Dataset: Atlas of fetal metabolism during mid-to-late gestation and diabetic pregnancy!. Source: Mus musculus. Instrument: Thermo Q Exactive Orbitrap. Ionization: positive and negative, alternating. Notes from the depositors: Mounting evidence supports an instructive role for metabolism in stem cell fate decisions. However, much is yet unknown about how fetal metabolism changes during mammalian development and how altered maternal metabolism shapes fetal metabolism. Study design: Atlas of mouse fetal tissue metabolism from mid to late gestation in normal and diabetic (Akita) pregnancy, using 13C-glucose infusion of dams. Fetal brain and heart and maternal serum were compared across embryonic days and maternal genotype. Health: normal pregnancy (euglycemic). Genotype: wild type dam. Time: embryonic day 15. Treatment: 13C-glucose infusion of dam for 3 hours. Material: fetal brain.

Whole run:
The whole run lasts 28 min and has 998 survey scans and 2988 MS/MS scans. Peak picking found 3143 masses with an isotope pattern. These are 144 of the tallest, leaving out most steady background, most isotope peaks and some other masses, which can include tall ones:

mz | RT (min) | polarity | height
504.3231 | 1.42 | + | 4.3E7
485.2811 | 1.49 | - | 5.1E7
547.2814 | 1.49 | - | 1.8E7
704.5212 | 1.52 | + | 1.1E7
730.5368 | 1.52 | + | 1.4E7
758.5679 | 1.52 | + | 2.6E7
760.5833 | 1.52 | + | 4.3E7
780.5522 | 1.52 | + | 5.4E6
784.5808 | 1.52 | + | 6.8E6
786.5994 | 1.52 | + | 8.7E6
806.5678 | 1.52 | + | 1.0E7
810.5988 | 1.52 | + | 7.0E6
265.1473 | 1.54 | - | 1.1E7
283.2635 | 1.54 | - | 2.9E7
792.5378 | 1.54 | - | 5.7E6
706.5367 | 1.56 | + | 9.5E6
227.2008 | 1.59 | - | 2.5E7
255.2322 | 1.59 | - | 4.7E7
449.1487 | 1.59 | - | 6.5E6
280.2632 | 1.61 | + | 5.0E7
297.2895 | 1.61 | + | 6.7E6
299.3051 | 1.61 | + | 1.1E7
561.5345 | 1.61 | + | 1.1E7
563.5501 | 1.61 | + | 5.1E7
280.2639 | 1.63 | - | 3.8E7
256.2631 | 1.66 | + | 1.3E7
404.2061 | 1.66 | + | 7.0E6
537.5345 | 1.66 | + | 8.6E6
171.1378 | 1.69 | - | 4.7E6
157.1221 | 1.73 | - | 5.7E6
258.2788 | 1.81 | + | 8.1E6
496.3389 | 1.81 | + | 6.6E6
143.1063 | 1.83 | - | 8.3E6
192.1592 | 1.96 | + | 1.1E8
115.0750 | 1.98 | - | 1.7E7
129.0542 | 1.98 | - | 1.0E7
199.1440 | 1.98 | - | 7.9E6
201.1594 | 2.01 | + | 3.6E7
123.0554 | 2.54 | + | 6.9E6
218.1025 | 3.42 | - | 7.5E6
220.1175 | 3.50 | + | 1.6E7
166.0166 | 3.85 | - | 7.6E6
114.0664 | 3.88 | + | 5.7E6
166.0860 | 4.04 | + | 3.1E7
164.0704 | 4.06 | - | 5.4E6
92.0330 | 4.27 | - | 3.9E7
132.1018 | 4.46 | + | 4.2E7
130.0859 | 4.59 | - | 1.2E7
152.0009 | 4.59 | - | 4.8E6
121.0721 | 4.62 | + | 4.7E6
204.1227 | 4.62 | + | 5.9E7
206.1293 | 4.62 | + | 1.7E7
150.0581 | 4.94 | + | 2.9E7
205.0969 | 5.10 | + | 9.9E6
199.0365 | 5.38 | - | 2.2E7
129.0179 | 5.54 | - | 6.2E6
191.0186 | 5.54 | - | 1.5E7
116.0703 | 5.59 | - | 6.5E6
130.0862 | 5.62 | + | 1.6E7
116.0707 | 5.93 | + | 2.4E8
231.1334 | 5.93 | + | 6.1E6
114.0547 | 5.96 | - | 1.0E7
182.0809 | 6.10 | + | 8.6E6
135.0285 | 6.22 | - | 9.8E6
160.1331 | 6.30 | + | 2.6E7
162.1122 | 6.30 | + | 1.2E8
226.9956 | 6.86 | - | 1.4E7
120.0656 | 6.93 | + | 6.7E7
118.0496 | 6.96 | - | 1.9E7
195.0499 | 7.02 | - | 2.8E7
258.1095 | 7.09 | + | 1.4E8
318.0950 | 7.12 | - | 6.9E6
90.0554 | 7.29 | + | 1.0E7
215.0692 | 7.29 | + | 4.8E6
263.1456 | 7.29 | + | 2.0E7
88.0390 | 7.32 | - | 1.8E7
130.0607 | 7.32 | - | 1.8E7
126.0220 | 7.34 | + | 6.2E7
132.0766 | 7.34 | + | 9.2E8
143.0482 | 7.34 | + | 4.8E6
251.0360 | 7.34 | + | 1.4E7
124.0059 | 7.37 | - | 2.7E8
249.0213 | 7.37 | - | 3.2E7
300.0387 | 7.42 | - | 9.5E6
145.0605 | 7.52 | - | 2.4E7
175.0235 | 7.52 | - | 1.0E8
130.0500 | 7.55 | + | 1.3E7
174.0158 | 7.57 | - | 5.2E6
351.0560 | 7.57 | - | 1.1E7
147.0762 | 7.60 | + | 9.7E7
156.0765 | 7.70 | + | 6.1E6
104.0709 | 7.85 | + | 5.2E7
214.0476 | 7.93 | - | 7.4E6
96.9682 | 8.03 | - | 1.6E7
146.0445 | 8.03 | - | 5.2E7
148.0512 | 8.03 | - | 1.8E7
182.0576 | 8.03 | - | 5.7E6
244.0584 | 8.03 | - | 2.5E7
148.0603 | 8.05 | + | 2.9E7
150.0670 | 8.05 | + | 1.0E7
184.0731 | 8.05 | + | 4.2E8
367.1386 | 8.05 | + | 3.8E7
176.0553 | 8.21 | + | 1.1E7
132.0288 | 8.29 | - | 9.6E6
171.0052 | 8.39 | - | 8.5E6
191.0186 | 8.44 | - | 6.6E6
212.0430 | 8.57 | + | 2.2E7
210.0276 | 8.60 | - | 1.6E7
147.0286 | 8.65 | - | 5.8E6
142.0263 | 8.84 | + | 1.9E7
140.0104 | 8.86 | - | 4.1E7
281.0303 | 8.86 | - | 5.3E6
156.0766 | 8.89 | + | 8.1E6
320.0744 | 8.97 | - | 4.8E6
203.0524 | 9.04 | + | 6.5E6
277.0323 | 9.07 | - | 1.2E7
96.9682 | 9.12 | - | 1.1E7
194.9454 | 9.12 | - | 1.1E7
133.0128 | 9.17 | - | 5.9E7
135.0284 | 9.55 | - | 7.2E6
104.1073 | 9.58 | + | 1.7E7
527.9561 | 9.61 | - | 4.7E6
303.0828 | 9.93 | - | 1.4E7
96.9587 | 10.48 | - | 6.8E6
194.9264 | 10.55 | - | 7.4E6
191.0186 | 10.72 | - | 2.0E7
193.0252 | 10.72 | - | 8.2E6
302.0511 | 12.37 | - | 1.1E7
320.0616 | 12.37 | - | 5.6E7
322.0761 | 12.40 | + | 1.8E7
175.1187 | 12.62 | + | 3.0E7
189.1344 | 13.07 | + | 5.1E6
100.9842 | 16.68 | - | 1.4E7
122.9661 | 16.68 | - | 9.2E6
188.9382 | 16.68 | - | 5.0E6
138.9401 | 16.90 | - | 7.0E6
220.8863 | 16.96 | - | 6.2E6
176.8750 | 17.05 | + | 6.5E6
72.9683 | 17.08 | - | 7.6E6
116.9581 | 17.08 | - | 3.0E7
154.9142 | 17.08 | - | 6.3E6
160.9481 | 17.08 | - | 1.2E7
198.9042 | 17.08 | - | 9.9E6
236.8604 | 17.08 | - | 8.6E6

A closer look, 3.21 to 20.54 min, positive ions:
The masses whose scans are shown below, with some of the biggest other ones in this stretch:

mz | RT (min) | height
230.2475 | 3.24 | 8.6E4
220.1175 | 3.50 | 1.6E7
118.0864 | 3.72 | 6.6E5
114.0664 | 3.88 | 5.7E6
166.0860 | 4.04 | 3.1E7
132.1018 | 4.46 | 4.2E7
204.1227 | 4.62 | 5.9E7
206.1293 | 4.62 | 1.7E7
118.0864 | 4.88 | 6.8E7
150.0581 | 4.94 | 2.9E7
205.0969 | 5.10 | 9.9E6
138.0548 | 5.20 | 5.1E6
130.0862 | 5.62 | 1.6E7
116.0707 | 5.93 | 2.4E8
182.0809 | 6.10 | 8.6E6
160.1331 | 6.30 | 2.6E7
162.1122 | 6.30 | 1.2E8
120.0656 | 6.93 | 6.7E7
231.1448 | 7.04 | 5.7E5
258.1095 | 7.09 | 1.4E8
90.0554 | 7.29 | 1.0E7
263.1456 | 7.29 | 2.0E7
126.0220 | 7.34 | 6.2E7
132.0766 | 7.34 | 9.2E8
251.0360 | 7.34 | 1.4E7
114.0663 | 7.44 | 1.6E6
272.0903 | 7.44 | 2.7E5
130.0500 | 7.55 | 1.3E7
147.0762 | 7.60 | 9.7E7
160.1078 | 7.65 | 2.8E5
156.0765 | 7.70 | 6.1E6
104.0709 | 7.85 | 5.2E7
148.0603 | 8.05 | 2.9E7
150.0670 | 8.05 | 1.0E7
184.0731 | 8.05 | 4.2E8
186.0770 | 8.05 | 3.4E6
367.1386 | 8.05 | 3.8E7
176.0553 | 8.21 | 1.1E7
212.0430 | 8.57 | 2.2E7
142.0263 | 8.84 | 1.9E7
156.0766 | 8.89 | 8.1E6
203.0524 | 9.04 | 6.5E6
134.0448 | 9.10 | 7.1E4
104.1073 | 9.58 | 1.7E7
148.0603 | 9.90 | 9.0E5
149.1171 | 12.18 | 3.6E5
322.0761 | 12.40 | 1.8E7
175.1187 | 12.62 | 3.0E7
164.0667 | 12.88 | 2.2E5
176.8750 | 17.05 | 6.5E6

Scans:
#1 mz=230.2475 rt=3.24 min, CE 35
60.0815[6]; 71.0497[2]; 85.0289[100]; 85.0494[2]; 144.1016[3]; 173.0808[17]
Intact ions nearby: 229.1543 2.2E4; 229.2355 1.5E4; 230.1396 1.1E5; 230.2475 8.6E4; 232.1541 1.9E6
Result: Fragments with one fitting formula: 60.0815 C3H10N+. The spectrum may be mixed.

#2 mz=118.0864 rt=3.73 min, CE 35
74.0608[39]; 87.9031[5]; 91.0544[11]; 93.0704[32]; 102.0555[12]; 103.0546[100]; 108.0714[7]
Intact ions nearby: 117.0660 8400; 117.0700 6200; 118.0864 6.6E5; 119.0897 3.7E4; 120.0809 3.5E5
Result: Fragments: 102.0555 C4H8NO2+, 74.0608 C3H8NO+. The ion is C5H12NO2+. Some main peaks are unassigned, so the spectrum may be mixed.

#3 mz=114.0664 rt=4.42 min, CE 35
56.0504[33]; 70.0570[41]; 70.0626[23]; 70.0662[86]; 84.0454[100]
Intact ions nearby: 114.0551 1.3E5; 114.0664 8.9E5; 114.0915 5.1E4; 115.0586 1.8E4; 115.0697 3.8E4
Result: Tentative composition C4H8N3O+. This scan alone may not settle the call.

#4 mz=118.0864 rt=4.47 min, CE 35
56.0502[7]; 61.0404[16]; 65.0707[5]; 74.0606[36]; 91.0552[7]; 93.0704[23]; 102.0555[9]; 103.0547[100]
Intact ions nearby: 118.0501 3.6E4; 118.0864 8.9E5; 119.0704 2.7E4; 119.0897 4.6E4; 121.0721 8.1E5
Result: The ion is C5H12NO2+. Some main peaks are unassigned, so the spectrum may be mixed.

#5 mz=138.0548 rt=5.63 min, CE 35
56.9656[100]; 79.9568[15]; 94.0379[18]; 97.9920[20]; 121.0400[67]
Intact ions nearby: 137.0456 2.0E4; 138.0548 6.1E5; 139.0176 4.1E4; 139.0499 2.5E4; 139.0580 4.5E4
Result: Tentative composition C7H8NO2+. Some main peaks are unassigned, so the spectrum may be mixed.

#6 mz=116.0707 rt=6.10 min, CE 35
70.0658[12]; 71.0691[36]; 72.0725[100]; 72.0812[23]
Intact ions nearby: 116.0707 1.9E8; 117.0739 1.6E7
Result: Fragment formulas: 72.0812 C4H10N+, 70.0658 C4H8N+. Tentative composition C5H10NO2+. Some main peaks are unassigned, so the spectrum may be mixed.

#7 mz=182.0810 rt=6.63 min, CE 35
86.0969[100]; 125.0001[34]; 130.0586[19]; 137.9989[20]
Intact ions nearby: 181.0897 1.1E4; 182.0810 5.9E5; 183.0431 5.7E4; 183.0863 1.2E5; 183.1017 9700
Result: Tentative composition C9H12NO3+. This scan alone may not settle the call.

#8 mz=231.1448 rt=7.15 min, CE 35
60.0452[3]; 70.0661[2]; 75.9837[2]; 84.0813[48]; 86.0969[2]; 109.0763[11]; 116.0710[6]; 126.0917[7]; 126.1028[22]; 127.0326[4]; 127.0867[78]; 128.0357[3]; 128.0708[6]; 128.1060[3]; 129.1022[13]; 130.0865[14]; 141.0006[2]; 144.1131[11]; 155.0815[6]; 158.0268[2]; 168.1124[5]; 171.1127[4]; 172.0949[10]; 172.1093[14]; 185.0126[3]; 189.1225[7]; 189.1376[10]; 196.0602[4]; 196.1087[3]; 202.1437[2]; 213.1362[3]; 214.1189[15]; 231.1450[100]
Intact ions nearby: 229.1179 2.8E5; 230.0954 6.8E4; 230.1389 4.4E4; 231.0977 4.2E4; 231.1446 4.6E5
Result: Assigned product ions: 127.0867 C6H11N2O+, 126.1028 C6H12N3+, 84.0813 C5H10N+. Tentatively 2-acetamido-6-(diaminomethylideneamino)hexanoic acid, CC(=O)NC(CCCCN=C(N)N)C(=O)O (C9H18N4O3, [M+H]+). Confidence 0.60. Likely class: Carboxylic acids and derivatives.
Possible structures for C9H18N4O3 [M+H]+ (probability): 2-acetamido-6-(diaminomethylideneamino)hexanoic acid, CC(=O)NC(CCCCN=C(N)N)C(=O)O (0.60); other (0.40)

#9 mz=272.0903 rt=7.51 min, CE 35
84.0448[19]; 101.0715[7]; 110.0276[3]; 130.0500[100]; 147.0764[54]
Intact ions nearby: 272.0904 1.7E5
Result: Fragments with one fitting formula: 147.0764 C5H11N2O3+, 130.0500 C5H8NO3+, 101.0715 C4H9N2O+, 84.0448 C4H6NO+.

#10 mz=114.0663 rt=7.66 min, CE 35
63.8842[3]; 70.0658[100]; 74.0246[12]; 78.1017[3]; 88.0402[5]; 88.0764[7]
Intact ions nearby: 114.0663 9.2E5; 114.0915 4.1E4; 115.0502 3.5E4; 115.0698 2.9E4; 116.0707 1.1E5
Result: C4H8N3O+; most likely C4H7N3O as [M+H]+. No structure assigned.

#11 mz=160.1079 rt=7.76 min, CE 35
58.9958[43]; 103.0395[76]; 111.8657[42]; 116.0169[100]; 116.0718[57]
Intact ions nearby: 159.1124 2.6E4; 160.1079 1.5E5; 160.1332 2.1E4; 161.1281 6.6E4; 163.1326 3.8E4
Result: The ion is C6H14N3O2+. This scan alone may not settle the call. Some main peaks are unassigned, so the spectrum may be mixed.

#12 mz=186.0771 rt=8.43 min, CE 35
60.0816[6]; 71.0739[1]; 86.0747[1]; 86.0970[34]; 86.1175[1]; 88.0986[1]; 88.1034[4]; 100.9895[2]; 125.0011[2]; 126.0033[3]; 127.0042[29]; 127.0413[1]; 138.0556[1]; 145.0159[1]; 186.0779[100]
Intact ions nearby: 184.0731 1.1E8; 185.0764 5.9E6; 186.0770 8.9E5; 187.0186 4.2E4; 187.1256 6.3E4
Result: Losses from the precursor: C3H9N to 127.0042. Fragments with one fitting formula: 60.0816 C3H10N+.

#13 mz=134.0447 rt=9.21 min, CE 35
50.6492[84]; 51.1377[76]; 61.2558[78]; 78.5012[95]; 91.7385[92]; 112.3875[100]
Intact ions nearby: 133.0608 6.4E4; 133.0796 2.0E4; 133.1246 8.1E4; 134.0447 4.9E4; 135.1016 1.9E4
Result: Tentative composition C4H8NO4+. This scan alone may not settle the call. Some main peaks are unassigned, so the spectrum may be mixed.

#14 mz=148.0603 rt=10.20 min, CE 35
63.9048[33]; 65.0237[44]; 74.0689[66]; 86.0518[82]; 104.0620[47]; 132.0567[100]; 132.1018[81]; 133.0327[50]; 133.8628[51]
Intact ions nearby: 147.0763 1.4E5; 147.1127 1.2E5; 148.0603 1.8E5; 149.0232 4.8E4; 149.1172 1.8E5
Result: Tentative composition C5H10NO4+. Some main peaks are unassigned, so the spectrum may be mixed.

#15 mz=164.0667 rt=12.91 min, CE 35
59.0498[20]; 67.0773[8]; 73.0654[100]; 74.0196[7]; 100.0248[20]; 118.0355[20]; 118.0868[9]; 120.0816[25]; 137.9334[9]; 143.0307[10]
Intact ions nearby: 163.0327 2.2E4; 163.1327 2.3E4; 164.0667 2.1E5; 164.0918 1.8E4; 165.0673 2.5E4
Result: Probably not a sample metabolite as such: magnesium adduct ion, MgC6H10N3O+. This scan alone may not settle the call. Confidence 0.86.

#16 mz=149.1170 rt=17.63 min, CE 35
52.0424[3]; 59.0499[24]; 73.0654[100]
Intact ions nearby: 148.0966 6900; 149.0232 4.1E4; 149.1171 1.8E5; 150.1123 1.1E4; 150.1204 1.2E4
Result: Fragment formulas: 73.0654 C4H9O+, 59.0499 C3H7O+. The ion is C7H17O3+. Confidence 0.98. Likely class: Organooxygen compounds.

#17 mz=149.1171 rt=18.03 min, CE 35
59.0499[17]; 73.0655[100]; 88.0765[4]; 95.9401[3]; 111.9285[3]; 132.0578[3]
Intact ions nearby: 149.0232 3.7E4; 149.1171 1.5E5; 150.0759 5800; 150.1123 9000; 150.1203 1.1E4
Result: Fragment formulas: 73.0655 C4H9O+, 59.0499 C3H7O+. C7H17O3+; most likely C7H16O3 as [M+H]+. No structure assigned. Confidence 0.98.
Possible structures for C7H16O3 [M+H]+ (probability): 1-(1-methoxypropan-2-yloxy)propan-2-ol, COCC(C)OCC(C)O (0.21); 2-(2-methoxypropoxy)propan-1-ol, COC(C)COC(C)CO (0.03); other (0.76)

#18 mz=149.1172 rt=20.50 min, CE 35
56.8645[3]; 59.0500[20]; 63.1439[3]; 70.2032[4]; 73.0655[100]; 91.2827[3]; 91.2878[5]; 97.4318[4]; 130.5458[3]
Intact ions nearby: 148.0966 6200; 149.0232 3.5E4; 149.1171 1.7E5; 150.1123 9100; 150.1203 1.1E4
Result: Fragment formulas: 73.0655 C4H9O+, 59.0500 C3H7O+. C7H17O3+; most likely C7H16O3 as [M+H]+. No structure assigned. Confidence 0.98. Likely class: Organooxygen compounds.
Possible structures for C7H16O3 [M+H]+ (probability): 1-(1-methoxypropan-2-yloxy)propan-2-ol, COCC(C)OCC(C)O (0.21); 2-(2-methoxypropoxy)propan-1-ol, COC(C)COC(C)CO (0.03); other (0.76)

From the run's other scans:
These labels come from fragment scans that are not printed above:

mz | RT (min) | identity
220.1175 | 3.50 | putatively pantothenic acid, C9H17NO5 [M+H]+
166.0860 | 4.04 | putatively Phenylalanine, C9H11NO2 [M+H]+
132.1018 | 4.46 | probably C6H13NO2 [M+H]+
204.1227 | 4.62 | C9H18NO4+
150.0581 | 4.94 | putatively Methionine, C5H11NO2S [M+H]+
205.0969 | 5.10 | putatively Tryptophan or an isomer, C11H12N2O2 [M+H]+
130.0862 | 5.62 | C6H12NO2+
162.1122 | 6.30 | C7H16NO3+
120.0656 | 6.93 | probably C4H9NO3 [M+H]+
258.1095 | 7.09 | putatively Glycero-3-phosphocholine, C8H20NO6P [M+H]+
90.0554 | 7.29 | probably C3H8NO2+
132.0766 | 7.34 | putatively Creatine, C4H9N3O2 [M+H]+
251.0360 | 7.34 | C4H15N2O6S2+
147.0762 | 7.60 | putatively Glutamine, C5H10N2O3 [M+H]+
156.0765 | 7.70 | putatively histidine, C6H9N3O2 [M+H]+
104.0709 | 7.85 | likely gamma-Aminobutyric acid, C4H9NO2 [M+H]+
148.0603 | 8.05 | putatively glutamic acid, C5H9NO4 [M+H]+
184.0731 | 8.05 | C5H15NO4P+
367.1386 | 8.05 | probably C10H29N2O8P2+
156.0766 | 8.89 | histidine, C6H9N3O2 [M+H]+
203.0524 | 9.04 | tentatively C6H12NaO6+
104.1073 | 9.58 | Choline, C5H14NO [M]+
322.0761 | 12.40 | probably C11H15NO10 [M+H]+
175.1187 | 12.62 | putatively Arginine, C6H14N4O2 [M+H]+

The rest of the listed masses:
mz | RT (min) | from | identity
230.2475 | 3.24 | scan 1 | unknown
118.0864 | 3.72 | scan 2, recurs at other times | probably C5H12NO2+ (the spectrum may be mixed) (perhaps background, or a peak's tail)
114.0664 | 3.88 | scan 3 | tentatively C4H8N3O+
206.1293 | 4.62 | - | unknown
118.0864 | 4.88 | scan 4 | probably C5H12NO2+ (the spectrum may be mixed)
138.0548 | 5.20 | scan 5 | tentatively C7H8NO2+ (the spectrum may be mixed)
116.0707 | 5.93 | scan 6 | tentatively C5H10NO2+ (the spectrum may be mixed)
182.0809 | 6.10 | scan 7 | tentatively C9H12NO3+
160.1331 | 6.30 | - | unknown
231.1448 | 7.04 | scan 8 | tentatively 2-acetamido-6-(diaminomethylideneamino)hexanoic acid, C9H18N4O3 [M+H]+
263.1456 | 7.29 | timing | probably [2M+H]+ of the molecule that gives 132.0766 (putatively Creatine)
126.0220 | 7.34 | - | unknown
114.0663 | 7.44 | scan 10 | probably C4H7N3O [M+H]+
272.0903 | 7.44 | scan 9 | unknown
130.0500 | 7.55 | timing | probably [M+H-NH3]+ of the molecule that gives 147.0762 (putatively Glutamine)
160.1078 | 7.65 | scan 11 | probably C6H14N3O2+ (the spectrum may be mixed)
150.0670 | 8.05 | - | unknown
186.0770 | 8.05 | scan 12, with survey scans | probably an isotope peak of 184.0731
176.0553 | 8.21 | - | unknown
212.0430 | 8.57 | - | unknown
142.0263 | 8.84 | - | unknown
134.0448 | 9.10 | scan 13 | tentatively C4H8NO4+ (the spectrum may be mixed)
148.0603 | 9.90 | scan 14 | tentatively C5H10NO4+ (the spectrum may be mixed)
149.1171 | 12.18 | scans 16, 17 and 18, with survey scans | probably an isotope peak of 147.1126, and not the ion that its scan alone suggests
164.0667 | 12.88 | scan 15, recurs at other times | probably a magnesium adduct ion (perhaps background, or a peak's tail)
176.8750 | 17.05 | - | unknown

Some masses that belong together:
- At 7.34 min, 2 masses probably come from one molecule, putatively Creatine (C4H9N3O2): 132.0766 [M+H]+ and 263.1456 [2M+H]+.
- At 7.60 min, 2 masses probably come from one molecule, putatively Glutamine (C5H10N2O3): 147.0762 [M+H]+ and 130.0500 [M+H-NH3]+.